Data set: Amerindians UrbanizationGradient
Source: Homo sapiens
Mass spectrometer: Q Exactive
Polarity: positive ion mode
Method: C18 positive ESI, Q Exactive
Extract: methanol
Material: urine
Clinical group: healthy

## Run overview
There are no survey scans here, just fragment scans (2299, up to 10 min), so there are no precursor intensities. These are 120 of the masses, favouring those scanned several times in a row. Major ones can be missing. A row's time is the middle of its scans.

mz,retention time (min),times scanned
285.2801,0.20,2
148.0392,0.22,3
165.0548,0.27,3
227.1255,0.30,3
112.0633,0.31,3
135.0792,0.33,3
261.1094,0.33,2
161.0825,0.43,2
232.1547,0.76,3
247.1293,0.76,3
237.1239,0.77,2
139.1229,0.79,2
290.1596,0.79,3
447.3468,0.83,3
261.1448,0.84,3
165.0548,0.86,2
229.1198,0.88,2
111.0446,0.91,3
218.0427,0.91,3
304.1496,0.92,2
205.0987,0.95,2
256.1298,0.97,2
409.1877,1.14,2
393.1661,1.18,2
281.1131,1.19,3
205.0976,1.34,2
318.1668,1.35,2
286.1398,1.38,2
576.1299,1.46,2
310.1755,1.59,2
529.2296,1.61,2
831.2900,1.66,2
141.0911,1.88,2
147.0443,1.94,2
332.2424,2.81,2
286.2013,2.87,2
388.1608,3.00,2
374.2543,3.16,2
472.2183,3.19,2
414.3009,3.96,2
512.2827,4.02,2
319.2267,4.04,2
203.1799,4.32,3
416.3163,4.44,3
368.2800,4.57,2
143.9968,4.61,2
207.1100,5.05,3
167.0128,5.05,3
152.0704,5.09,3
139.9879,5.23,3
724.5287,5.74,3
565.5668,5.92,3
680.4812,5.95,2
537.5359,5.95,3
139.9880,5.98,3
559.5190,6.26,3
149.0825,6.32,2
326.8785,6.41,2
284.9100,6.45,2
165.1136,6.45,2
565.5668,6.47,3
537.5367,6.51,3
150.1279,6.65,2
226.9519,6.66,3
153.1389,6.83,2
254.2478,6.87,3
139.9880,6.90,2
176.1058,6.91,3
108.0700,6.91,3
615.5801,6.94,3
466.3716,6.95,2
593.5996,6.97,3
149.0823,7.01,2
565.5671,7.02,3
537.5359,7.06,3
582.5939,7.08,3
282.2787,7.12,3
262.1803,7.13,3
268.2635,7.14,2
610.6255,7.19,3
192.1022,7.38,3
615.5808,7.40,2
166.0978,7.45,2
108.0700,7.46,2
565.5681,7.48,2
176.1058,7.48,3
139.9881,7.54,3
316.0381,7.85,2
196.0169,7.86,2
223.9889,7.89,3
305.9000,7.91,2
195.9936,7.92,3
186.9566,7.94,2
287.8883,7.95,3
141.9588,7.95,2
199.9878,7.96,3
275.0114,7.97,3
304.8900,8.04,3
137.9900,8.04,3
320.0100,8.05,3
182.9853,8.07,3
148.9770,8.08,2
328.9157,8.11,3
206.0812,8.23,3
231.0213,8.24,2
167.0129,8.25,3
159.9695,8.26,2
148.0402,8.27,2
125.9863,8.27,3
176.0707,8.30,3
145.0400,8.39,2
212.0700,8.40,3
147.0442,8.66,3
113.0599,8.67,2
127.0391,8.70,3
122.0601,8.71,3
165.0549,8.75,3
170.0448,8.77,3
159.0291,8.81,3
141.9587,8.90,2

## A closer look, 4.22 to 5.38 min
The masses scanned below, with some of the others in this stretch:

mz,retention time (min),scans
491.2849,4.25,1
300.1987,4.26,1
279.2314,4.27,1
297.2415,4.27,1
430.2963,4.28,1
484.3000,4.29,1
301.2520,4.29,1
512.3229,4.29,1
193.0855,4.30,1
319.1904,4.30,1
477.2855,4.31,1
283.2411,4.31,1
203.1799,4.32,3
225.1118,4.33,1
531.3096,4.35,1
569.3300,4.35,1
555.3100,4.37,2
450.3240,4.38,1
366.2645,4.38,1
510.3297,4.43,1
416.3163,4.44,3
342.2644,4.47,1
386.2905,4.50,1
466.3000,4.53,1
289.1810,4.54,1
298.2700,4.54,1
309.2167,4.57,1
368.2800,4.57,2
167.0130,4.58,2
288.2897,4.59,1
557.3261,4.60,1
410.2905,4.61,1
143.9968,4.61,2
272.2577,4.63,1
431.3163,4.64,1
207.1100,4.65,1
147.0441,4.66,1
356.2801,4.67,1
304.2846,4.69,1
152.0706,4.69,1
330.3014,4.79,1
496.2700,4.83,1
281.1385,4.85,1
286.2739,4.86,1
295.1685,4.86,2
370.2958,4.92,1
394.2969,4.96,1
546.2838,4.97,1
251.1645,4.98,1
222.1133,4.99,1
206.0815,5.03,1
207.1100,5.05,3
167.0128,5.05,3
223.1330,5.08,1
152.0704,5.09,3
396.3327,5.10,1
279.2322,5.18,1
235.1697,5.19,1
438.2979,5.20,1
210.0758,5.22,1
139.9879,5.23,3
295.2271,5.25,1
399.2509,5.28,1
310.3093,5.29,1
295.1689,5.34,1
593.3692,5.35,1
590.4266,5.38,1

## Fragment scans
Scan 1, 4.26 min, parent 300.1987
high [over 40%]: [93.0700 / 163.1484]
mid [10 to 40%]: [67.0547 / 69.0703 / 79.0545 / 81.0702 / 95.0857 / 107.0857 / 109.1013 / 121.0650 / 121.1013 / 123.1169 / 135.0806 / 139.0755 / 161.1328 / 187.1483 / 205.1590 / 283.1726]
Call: Ion formula C16H30NO2S+; adduct and structure open.
Fragment ions: m/z 67.0547 C5H7+ | m/z 69.0703 C5H9+ | m/z 79.0545 C6H7+ | m/z 81.0702 C6H9+ | m/z 93.0700 C7H9+ | m/z 95.0857 C7H11+ | m/z 107.0857 C8H11+ | m/z 109.1013 C8H13+ | m/z 121.0650 C8H9O+ | m/z 121.1013 C9H13+ | m/z 123.1169 C9H15+ | m/z 135.0806 C9H11O+ | m/z 139.0755 C8H11O2+ | m/z 161.1328 C12H17+ | m/z 163.1484 C12H19+ | m/z 187.1483 C14H19+ | m/z 205.1590 C14H21O+ | m/z 283.1726 C16H27O2S+

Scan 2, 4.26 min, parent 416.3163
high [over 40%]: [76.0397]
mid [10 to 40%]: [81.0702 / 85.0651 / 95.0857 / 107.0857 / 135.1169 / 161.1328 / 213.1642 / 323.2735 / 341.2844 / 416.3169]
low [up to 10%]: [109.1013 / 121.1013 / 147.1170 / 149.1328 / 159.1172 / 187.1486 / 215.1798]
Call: Ion formula C26H42NO3+; adduct and structure open.
Fragment ions: m/z 76.0397 C2H6NO2+ | m/z 81.0702 C6H9+ | m/z 85.0651 C5H9O+ | m/z 95.0857 C7H11+ | m/z 107.0857 C8H11+ | m/z 109.1013 C8H13+ | m/z 121.1013 C9H13+ | m/z 135.1169 C10H15+ | m/z 147.1170 C11H15+ | m/z 149.1328 C11H17+ | m/z 159.1172 C12H15+ | m/z 161.1328 C12H17+ | m/z 187.1486 C14H19+ | m/z 213.1642 C16H21+ | m/z 215.1798 C16H23+ | m/z 323.2735 C24H35+ | m/z 341.2844 C24H37O+ | m/z 416.3169 precursor

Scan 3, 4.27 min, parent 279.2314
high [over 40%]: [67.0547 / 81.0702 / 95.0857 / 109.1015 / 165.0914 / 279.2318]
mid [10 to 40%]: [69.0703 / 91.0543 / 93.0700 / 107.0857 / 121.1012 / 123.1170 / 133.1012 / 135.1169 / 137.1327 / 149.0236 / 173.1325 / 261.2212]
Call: Ion formula C18H31O2+; adduct and structure open. Likely class: Fatty Acyls.
Fragment ions: m/z 67.0547 C5H7+ | m/z 69.0703 C5H9+ | m/z 81.0702 C6H9+ | m/z 91.0543 C7H7+ | m/z 93.0700 C7H9+ | m/z 95.0857 C7H11+ | m/z 107.0857 C8H11+ | m/z 109.1015 C8H13+ | m/z 121.1012 C9H13+ | m/z 123.1170 C9H15+ | m/z 133.1012 C10H13+ | m/z 135.1169 C10H15+ | m/z 137.1327 C10H17+ | m/z 165.0914 C10H13O2+ | m/z 261.2212 C18H29O+ | m/z 279.2318 precursor

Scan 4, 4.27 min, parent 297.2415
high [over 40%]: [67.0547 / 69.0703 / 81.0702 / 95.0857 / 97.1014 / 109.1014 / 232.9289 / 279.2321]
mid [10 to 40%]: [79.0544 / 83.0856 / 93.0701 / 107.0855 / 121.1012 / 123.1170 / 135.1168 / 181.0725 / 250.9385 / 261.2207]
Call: Tentatively the lipid FA 18:1;O2 (C18H34O4, [M+H-H2O]+).
Fragment ions: m/z 67.0547 C5H7+ | m/z 69.0703 C5H9+ | m/z 79.0544 C6H7+ | m/z 81.0702 C6H9+ | m/z 83.0856 C6H11+ | m/z 93.0701 C7H9+ | m/z 95.0857 C7H11+ | m/z 97.1014 C7H13+ | m/z 107.0855 C8H11+ | m/z 109.1014 C8H13+ | m/z 121.1012 C9H13+ | m/z 123.1170 C9H15+ | m/z 135.1168 C10H15+ | m/z 261.2207 C18H29O+ | m/z 279.2321 C18H31O2+

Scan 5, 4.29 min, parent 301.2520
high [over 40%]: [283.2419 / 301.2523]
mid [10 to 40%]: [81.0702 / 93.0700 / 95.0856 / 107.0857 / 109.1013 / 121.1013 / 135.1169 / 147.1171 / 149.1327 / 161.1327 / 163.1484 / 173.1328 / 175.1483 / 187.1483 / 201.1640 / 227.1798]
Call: Ion formula C21H33O+; adduct and structure open. Likely class: Steroids and steroid derivatives.
Fragment ions: m/z 81.0702 C6H9+ | m/z 93.0700 C7H9+ | m/z 95.0856 C7H11+ | m/z 107.0857 C8H11+ | m/z 109.1013 C8H13+ | m/z 121.1013 C9H13+ | m/z 135.1169 C10H15+ | m/z 147.1171 C11H15+ | m/z 149.1327 C11H17+ | m/z 161.1327 C12H17+ | m/z 163.1484 C12H19+ | m/z 173.1328 C13H17+ | m/z 175.1483 C13H19+ | m/z 187.1483 C14H19+ | m/z 201.1640 C15H21+ | m/z 227.1798 C17H23+ | m/z 283.2419 C21H31+ | m/z 301.2523 precursor

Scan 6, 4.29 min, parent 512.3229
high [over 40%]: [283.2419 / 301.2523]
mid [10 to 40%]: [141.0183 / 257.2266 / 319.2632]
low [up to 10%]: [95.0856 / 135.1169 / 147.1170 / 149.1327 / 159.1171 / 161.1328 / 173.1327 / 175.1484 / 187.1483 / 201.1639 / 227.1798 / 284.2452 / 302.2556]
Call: Ion C27H46NO8+, likely [M+NH4]+ of C27H42O8; structure open.
Fragment ions: m/z 95.0856 C7H11+ | m/z 135.1169 C10H15+ | m/z 141.0183 C6H5O4+ | m/z 147.1170 C11H15+ | m/z 149.1327 C11H17+ | m/z 159.1171 C12H15+ | m/z 161.1328 C12H17+ | m/z 173.1327 C13H17+ | m/z 175.1484 C13H19+ | m/z 187.1483 C14H19+ | m/z 201.1639 C15H21+ | m/z 227.1798 C17H23+ | m/z 257.2266 C19H29+ | m/z 283.2419 C21H31+ | m/z 301.2523 C21H33O+ | m/z 319.2632 C21H35O2+
Possible structures for C27H42O8 [M+NH4]+ (probability): 0.19 CC(=O)C1CCC2C3CCC4CC(OC5OC(C(=O)O)C(O)C(O)C5O)CCC4(C)C3CCC12C (in silico) | 0.81 not listed

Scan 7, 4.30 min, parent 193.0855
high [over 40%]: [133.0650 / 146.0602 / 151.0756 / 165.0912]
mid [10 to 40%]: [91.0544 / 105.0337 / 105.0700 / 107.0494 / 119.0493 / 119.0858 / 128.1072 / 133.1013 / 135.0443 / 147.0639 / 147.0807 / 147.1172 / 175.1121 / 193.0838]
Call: Ion formula C11H13O3+; adduct and structure open.
Fragment ions: m/z 91.0544 C7H7+ | m/z 105.0337 C7H5O+ | m/z 105.0700 C8H9+ | m/z 107.0494 C7H7O+ | m/z 119.0493 C8H7O+ | m/z 119.0858 C9H11+ | m/z 133.0650 C9H9O+ | m/z 135.0443 C8H7O2+ | m/z 147.0807 C10H11O+ | m/z 151.0756 C9H11O2+ | m/z 165.0912 C10H13O2+

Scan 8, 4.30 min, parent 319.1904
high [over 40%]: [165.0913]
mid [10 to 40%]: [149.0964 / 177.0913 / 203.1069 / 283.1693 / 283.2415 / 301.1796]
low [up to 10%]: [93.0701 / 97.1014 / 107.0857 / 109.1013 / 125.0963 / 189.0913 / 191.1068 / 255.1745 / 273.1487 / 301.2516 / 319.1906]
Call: Ion formula C19H27O4+; adduct and structure open.
Fragment ions: m/z 93.0701 C7H9+ | m/z 97.1014 C7H13+ | m/z 107.0857 C8H11+ | m/z 109.1013 C8H13+ | m/z 125.0963 C8H13O+ | m/z 149.0964 C10H13O+ | m/z 165.0913 C10H13O2+ | m/z 177.0913 C11H13O2+ | m/z 189.0913 C12H13O2+ | m/z 191.1068 C12H15O2+ | m/z 203.1069 C13H15O2+ | m/z 255.1745 C18H23O+ | m/z 273.1487 C17H21O3+ | m/z 283.1693 C19H23O2+ | m/z 301.1796 C19H25O3+ | m/z 319.1906 precursor

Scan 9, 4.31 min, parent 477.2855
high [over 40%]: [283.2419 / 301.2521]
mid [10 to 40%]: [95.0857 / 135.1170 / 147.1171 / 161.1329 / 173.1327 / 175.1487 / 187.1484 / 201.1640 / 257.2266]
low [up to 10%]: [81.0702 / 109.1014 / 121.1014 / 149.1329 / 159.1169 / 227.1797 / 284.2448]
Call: Appears at about the same time as scan 6, and together they fit one molecule, C27H42O8, as [M+NH4]+ there and [M+H-H2O]+ here. So this ion is probably C27H41O7+.
Fragment ions: m/z 81.0702 C6H9+ | m/z 95.0857 C7H11+ | m/z 109.1014 C8H13+ | m/z 121.1014 C9H13+ | m/z 135.1170 C10H15+ | m/z 147.1171 C11H15+ | m/z 149.1329 C11H17+ | m/z 159.1169 C12H15+ | m/z 161.1329 C12H17+ | m/z 173.1327 C13H17+ | m/z 175.1487 C13H19+ | m/z 187.1484 C14H19+ | m/z 201.1640 C15H21+ | m/z 227.1797 C17H23+ | m/z 257.2266 C19H29+ | m/z 283.2419 C21H31+ | m/z 301.2521 C21H33O+

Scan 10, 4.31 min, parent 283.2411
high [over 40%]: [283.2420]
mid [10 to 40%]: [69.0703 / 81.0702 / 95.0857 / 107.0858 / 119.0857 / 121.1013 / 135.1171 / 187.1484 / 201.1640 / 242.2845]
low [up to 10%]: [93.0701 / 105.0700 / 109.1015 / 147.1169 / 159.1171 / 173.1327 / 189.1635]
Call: Ion formula C21H31+; adduct and structure open.
Fragment ions: m/z 69.0703 C5H9+ | m/z 81.0702 C6H9+ | m/z 93.0701 C7H9+ | m/z 95.0857 C7H11+ | m/z 105.0700 C8H9+ | m/z 107.0858 C8H11+ | m/z 109.1015 C8H13+ | m/z 119.0857 C9H11+ | m/z 121.1013 C9H13+ | m/z 135.1171 C10H15+ | m/z 147.1169 C11H15+ | m/z 159.1171 C12H15+ | m/z 173.1327 C13H17+ | m/z 187.1484 C14H19+ | m/z 189.1635 C14H21+ | m/z 201.1640 C15H21+ | m/z 283.2420 precursor
Possible structures for C21H34O2 [M+H-2H2O]+ (probability): 0.13 C=CC1CCC2C3C(O)CC4CC(O)CCC4(C)C3CCC12C | 0.09 C=CC1CCC2C3CCC4CC(O)CCC4(C)C3CC(O)C12C | 0.78 not listed

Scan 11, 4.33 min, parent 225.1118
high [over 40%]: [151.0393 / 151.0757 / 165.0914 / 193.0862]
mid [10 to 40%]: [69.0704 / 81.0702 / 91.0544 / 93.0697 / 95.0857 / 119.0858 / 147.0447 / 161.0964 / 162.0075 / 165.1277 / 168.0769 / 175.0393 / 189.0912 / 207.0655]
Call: Ion C12H17O4+, likely [M+H]+ of C12H16O4; structure open.
Fragment ions: m/z 69.0704 C5H9+ | m/z 81.0702 C6H9+ | m/z 91.0544 C7H7+ | m/z 93.0697 C7H9+ | m/z 95.0857 C7H11+ | m/z 119.0858 C9H11+ | m/z 147.0447 C9H7O2+ | m/z 151.0393 C8H7O3+ | m/z 151.0757 C9H11O2+ | m/z 161.0964 C11H13O+ | m/z 165.0914 C10H13O2+ | m/z 189.0912 C12H13O2+ | m/z 193.0862 C11H13O3+
Possible structures for C12H16O4 [M+H]+ (probability): 0.14 Olivetolcarboxylic acid, CCCCCc1cc(O)cc(O)c1C(=O)O | 0.86 not listed

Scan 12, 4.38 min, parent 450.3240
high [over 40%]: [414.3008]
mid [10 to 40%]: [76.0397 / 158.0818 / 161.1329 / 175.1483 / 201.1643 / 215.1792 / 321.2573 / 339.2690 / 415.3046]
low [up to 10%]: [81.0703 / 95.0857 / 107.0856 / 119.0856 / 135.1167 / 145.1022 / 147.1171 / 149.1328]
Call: C26H43NO5, seen as [M+H]+. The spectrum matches Glycoursodeoxycholic acid, CC(CCC(=O)NCC(=O)O)C1CCC2C3C(O)CC4CC(O)CCC4(C)C3CCC12C (MSI level 2). The spectrum does not separate it from glycodeoxycholic acid (CC(CCC(=O)NCC(=O)O)C1CCC2C3CCC4CC(O)CCC4(C)C3CC(O)C12C). (Steroids and steroid derivatives).
Fragment ions: m/z 76.0397 C2H6NO2+ | m/z 81.0703 C6H9+ | m/z 95.0857 C7H11+ | m/z 107.0856 C8H11+ | m/z 119.0856 C9H11+ | m/z 135.1167 C10H15+ | m/z 145.1022 C11H13+ | m/z 147.1171 C11H15+ | m/z 149.1328 C11H17+ | m/z 158.0818 C7H12NO3+ | m/z 161.1329 C12H17+ | m/z 175.1483 C13H19+ | m/z 201.1643 C15H21+ | m/z 215.1792 C16H23+ | m/z 321.2573 C24H33+ | m/z 339.2690 C24H35O+ | m/z 414.3008 C26H40NO3+

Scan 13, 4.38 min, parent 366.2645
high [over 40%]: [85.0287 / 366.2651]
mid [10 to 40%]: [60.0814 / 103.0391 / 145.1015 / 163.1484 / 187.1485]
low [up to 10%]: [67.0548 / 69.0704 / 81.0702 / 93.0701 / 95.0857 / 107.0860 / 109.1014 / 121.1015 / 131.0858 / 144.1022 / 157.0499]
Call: CAR 14:3, C21H35NO4, [M+H]+; acylcarnitine by its class-specific fragments. The chain is known only by its carbons and double bonds.
Fragment ions: m/z 60.0814 C3H10N+ | m/z 67.0548 C5H7+ | m/z 69.0704 C5H9+ | m/z 81.0702 C6H9+ | m/z 85.0287 C4H5O2+ | m/z 93.0701 C7H9+ | m/z 95.0857 C7H11+ | m/z 103.0391 C4H7O3+ | m/z 107.0860 C8H11+ | m/z 121.1015 C9H13+ | m/z 144.1022 C7H14NO2+ | m/z 145.1015 C11H13+ | m/z 157.0499 C7H9O4+ | m/z 163.1484 C12H19+ | m/z 187.1485 C14H19+ | m/z 366.2651 precursor

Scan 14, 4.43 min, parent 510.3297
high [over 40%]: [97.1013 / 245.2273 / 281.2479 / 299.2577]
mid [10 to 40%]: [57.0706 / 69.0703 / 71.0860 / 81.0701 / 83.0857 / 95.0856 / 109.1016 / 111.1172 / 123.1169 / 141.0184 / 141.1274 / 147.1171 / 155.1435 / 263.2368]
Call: Ion C24H48NO10+, likely [M+NH4]+ of C24H44O10; structure open.
Fragment ions: m/z 57.0706 C4H9+ | m/z 69.0703 C5H9+ | m/z 71.0860 C5H11+ | m/z 81.0701 C6H9+ | m/z 83.0857 C6H11+ | m/z 95.0856 C7H11+ | m/z 97.1013 C7H13+ | m/z 109.1016 C8H13+ | m/z 111.1172 C8H15+ | m/z 123.1169 C9H15+ | m/z 141.0184 C6H5O4+ | m/z 141.1274 C9H17O+ | m/z 147.1171 C11H15+ | m/z 155.1435 C10H19O+ | m/z 245.2273 C18H29+ | m/z 263.2368 C18H31O+ | m/z 281.2479 C18H33O2+ | m/z 299.2577 C18H35O3+

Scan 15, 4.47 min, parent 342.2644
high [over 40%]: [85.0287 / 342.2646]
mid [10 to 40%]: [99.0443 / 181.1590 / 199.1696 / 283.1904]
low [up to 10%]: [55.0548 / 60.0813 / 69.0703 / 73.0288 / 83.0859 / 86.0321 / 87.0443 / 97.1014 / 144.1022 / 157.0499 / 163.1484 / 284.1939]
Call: Fragments are those of a acylcarnitine. Mass fits CAR 12:1, C19H35NO4, as [M+H]+. The chain is known only by its carbons and double bonds.
Fragment ions: m/z 60.0813 C3H10N+ | m/z 85.0287 C4H5O2+ | m/z 99.0443 C5H7O2+ | m/z 181.1590 C12H21O+ | m/z 199.1696 C12H23O2+ | m/z 283.1904 C16H27O4+ | m/z 342.2646 precursor

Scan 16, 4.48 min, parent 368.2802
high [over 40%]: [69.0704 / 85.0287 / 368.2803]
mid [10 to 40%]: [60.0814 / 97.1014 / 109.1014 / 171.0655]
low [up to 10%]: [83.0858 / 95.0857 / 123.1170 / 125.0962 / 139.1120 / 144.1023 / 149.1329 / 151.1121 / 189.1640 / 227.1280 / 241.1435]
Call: CAR 14:2, C21H37NO4, [M+H]+; acylcarnitine by its class-specific fragments. Double-bond position and branching are not determined.
Fragment ions: m/z 60.0814 C3H10N+ | m/z 69.0704 C5H9+ | m/z 83.0858 C6H11+ | m/z 85.0287 C4H5O2+ | m/z 95.0857 C7H11+ | m/z 97.1014 C7H13+ | m/z 109.1014 C8H13+ | m/z 123.1170 C9H15+ | m/z 125.0962 C8H13O+ | m/z 139.1120 C9H15O+ | m/z 144.1023 C7H14NO2+ | m/z 151.1121 C10H15O+ | m/z 171.0655 C8H11O4+ | m/z 189.1640 C14H21+ | m/z 227.1280 C12H19O4+ | m/z 241.1435 C13H21O4+ | m/z 368.2803 precursor

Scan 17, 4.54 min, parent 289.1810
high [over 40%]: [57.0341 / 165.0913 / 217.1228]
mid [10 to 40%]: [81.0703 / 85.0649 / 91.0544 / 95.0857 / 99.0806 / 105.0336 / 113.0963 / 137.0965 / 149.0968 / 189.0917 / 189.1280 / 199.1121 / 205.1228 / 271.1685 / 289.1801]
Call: Ion formula C18H25O3+; adduct and structure open.
Fragment ions: m/z 57.0341 C3H5O+ | m/z 81.0703 C6H9+ | m/z 85.0649 C5H9O+ | m/z 91.0544 C7H7+ | m/z 95.0857 C7H11+ | m/z 99.0806 C6H11O+ | m/z 105.0336 C7H5O+ | m/z 113.0963 C7H13O+ | m/z 137.0965 C9H13O+ | m/z 149.0968 C10H13O+ | m/z 165.0913 C10H13O2+ | m/z 189.0917 C12H13O2+ | m/z 189.1280 C13H17O+ | m/z 199.1121 C14H15O+ | m/z 205.1228 C13H17O2+ | m/z 217.1228 C14H17O2+ | m/z 271.1685 C18H23O2+ | m/z 289.1801 precursor

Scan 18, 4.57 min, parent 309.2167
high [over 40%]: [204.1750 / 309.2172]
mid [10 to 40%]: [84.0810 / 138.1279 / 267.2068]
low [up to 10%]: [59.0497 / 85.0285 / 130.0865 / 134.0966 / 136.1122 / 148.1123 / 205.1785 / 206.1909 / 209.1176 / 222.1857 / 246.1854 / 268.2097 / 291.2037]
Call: Ion C17H29N2O3+, likely [M+H]+ of C17H28N2O3; structure open.
Fragment ions: m/z 84.0810 C5H10N+ | m/z 130.0865 C6H12NO2+ | m/z 138.1279 C9H16N+ | m/z 204.1750 C14H22N+ | m/z 222.1857 C14H24NO+ | m/z 267.2068 C15H27N2O2+ | m/z 309.2172 precursor
Possible structures for C17H28N2O3 [M+H]+ (probability): 0.13 CCCCCc1cccn1CCCCC(NC(C)=O)C(=O)O (in silico) | 0.87 not listed

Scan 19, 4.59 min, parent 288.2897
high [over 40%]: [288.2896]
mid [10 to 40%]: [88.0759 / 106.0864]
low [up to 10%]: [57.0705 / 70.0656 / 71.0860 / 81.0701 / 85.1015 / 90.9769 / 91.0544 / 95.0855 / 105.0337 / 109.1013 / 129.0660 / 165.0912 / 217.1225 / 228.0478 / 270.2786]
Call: Ion formula C17H38NO2+; adduct and structure open.
Fragment ions: m/z 57.0705 C4H9+ | m/z 71.0860 C5H11+ | m/z 81.0701 C6H9+ | m/z 85.1015 C6H13+ | m/z 95.0855 C7H11+ | m/z 109.1013 C8H13+ | m/z 288.2896 precursor

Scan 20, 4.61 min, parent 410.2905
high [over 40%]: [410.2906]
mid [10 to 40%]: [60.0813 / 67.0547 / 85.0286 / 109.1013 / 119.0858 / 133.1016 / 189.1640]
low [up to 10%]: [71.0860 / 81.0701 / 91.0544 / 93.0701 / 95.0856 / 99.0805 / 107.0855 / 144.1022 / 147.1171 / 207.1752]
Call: Level 3: CAR 16:3;O | C23H39NO5 | [M+H]+.
Fragment ions: m/z 60.0813 C3H10N+ | m/z 67.0547 C5H7+ | m/z 71.0860 C5H11+ | m/z 81.0701 C6H9+ | m/z 85.0286 C4H5O2+ | m/z 91.0544 C7H7+ | m/z 93.0701 C7H9+ | m/z 95.0856 C7H11+ | m/z 99.0805 C6H11O+ | m/z 107.0855 C8H11+ | m/z 109.1013 C8H13+ | m/z 119.0858 C9H11+ | m/z 133.1016 C10H13+ | m/z 144.1022 C7H14NO2+ | m/z 147.1171 C11H15+ | m/z 189.1640 C14H21+ | m/z 207.1752 C14H23O+ | m/z 410.2906 precursor

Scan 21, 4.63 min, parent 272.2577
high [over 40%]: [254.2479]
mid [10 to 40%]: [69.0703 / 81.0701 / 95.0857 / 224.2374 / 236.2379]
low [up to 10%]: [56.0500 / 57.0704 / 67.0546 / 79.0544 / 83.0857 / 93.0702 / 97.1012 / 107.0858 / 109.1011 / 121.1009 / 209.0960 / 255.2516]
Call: Level 3: related to SPB 17:1;O2, with -CH2 (-14.0157 Da). So [M+H]+ of C16H33NO2. The formula is firmer than the structure.
Fragment ions: m/z 56.0500 C3H6N+ | m/z 57.0704 C4H9+ | m/z 67.0546 C5H7+ | m/z 69.0703 C5H9+ | m/z 79.0544 C6H7+ | m/z 81.0701 C6H9+ | m/z 83.0857 C6H11+ | m/z 93.0702 C7H9+ | m/z 95.0857 C7H11+ | m/z 97.1012 C7H13+ | m/z 107.0858 C8H11+ | m/z 109.1011 C8H13+ | m/z 121.1009 C9H13+ | m/z 224.2374 C15H30N+ | m/z 236.2379 C16H30N+ | m/z 254.2479 C16H32NO+

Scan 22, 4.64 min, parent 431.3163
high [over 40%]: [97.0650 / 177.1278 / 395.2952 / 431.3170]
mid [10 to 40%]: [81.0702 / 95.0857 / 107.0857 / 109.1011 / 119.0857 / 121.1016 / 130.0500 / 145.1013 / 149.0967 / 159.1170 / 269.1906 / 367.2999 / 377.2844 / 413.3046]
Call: C27H42O4, seen as [M+H]+; assigned to CC(CCCC(C)C1CCC2C3C(O)CC4=CC(=O)CCC4(C)C3CCC12C)C(=O)O.
Fragment ions: m/z 81.0702 C6H9+ | m/z 95.0857 C7H11+ | m/z 97.0650 C6H9O+ | m/z 107.0857 C8H11+ | m/z 109.1011 C8H13+ | m/z 119.0857 C9H11+ | m/z 121.1016 C9H13+ | m/z 145.1013 C11H13+ | m/z 149.0967 C10H13O+ | m/z 159.1170 C12H15+ | m/z 177.1278 C12H17O+ | m/z 269.1906 C19H25O+ | m/z 367.2999 C26H39O+ | m/z 377.2844 C27H37O+ | m/z 395.2952 C27H39O2+ | m/z 413.3046 C27H41O3+ | m/z 431.3170 precursor
Possible structures for C27H42O4 [M+H]+ (probability): 0.95 CC(CCCC(C)C1CCC2C3C(O)CC4=CC(=O)CCC4(C)C3CCC12C)C(=O)O | 0.05 not listed

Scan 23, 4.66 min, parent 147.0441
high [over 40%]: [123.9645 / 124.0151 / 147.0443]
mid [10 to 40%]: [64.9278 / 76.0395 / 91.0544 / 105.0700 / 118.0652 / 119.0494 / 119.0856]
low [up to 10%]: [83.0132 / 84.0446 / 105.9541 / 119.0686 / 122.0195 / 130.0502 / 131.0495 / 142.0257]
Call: Ion formula C9H7O2+; adduct and structure open. Some main peaks are unassigned, so the spectrum may be mixed.

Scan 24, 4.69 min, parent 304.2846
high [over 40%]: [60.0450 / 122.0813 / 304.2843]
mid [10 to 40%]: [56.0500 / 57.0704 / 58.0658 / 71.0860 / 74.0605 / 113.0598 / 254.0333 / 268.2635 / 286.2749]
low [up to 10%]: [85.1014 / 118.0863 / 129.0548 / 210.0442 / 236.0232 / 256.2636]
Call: Ion formula C17H38NO3+; adduct and structure open.
Fragment ions: m/z 56.0500 C3H6N+ | m/z 57.0704 C4H9+ | m/z 58.0658 C3H8N+ | m/z 60.0450 C2H6NO+ | m/z 71.0860 C5H11+ | m/z 74.0605 C3H8NO+ | m/z 85.1014 C6H13+ | m/z 113.0598 C6H9O2+ | m/z 118.0863 C5H12NO2+ | m/z 122.0813 C4H12NO3+ | m/z 256.2636 C16H34NO+ | m/z 268.2635 C17H34NO+ | m/z 286.2749 C17H36NO2+ | m/z 304.2843 precursor
Possible structures for C17H38NO3 [M]+ (probability): 0.13 CCCCCCCCCCCCC[N+](O)(CCO)CCO (in silico) | 0.87 not listed

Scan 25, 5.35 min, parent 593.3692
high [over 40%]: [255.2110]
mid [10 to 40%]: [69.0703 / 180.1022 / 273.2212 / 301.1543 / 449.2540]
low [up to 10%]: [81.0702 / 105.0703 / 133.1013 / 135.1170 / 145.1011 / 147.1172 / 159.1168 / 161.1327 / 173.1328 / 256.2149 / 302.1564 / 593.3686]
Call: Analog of Timosaponin a1 (CC1CCC2(OC1)OC1CC3C4CCC5CC(OC6OC(CO)C(O)C(O)C6O)CCC5(C)C4CCC3(C)C1C2C); mass difference +13.9793, +O -H2. Likely C33H52O9, observed as [M+H]+. Most simply CH2 oxidized to a carbonyl, position undetermined. The formula is firmer than the structure.
Fragment ions: m/z 69.0703 C5H9+ | m/z 81.0702 C6H9+ | m/z 105.0703 C8H9+ | m/z 133.1013 C10H13+ | m/z 145.1011 C11H13+ | m/z 147.1172 C11H15+ | m/z 159.1168 C12H15+ | m/z 161.1327 C12H17+ | m/z 173.1328 C13H17+ | m/z 255.2110 C19H27+ | m/z 273.2212 C19H29O+ | m/z 449.2540 C25H37O7+ | m/z 593.3686 precursor

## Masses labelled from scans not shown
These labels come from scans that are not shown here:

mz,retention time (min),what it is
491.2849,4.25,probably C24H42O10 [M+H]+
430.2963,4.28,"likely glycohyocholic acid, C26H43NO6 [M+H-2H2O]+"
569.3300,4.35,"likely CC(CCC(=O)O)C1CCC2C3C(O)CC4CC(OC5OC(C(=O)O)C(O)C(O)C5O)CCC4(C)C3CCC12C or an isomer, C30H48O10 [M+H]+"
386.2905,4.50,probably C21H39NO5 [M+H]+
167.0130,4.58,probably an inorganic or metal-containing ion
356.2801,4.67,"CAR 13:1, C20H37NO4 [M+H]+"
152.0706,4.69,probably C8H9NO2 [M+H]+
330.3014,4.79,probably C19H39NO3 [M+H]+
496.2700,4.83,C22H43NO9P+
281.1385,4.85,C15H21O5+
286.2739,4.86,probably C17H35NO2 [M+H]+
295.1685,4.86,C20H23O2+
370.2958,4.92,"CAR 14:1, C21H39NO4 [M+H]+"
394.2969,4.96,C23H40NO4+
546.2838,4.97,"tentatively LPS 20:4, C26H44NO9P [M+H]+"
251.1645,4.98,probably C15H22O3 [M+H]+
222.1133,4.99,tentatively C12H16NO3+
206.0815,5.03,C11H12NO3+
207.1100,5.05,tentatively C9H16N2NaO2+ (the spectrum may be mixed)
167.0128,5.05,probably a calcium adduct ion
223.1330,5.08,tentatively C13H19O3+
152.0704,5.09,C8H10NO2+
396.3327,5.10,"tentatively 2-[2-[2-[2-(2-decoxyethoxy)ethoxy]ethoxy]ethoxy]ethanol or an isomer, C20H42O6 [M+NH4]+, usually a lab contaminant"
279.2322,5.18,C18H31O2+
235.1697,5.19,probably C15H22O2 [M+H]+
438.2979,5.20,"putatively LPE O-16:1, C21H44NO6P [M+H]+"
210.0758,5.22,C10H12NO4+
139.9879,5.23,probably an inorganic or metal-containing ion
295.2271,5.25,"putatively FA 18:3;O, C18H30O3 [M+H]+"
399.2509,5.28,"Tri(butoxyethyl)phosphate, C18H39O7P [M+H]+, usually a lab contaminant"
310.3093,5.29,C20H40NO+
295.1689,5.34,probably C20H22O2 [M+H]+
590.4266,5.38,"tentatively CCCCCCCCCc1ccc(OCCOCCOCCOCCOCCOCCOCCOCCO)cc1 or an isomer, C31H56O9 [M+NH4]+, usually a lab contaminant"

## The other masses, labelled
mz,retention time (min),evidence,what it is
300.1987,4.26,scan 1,C16H30NO2S+
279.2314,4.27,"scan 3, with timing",probably [M+H-2H2O]+ of the molecule that gives 297.2415 (tentatively FA 18:1;O2)
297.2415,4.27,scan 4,"tentatively FA 18:1;O2, C18H34O4 [M+H-H2O]+"
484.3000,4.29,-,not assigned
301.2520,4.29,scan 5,C21H33O+
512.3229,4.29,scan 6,probably C27H42O8 [M+NH4]+
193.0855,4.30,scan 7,C11H13O3+
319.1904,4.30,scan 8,C19H27O4+
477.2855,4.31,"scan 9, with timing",probably [M+H-H2O]+ of the molecule that gives 512.3229 (C27H42O8)
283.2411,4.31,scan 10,C21H31+
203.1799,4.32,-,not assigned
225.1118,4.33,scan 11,probably C12H16O4 [M+H]+
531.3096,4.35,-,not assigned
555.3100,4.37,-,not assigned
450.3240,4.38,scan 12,"putatively Glycoursodeoxycholic acid or an isomer, C26H43NO5 [M+H]+"
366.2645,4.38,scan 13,"CAR 14:3, C21H35NO4 [M+H]+"
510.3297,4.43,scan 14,probably C24H44O10 [M+NH4]+
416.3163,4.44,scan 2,C26H42NO3+
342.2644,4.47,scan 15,"CAR 12:1, C19H35NO4 [M+H]+"
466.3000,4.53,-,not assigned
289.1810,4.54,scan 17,C18H25O3+
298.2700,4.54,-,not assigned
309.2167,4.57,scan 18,probably C17H28N2O3 [M+H]+
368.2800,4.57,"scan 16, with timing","CAR 14:2, C21H37NO4 [M+H]+, though it may just be [M+H-H2O]+ of the molecule that gives 386.2905 (C21H39NO5)"
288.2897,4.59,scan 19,C17H38NO2+
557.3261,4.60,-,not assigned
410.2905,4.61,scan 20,"CAR 16:3;O, C23H39NO5 [M+H]+"
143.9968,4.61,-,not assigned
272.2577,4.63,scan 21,probably C16H33NO2 [M+H]+
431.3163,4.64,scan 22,"CC(CCCC(C)C1CCC2C3C(O)CC4=CC(=O)CCC4(C)C3CCC12C)C(=O)O, C27H42O4 [M+H]+"
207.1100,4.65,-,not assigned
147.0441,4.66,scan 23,probably C9H7O2+ (the spectrum may be mixed)
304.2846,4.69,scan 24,C17H38NO3+
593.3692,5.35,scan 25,probably C33H52O9 [M+H]+

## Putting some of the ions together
- At 4.27 min, 2 masses probably come from one molecule, tentatively FA 18:1;O2 (C18H34O4): 297.2415 [M+H-H2O]+ and 279.2314 [M+H-2H2O]+.
- At 4.29 min, 2 masses probably come from one molecule, C27H42O8: 512.3229 [M+NH4]+ and 477.2855 [M+H-H2O]+.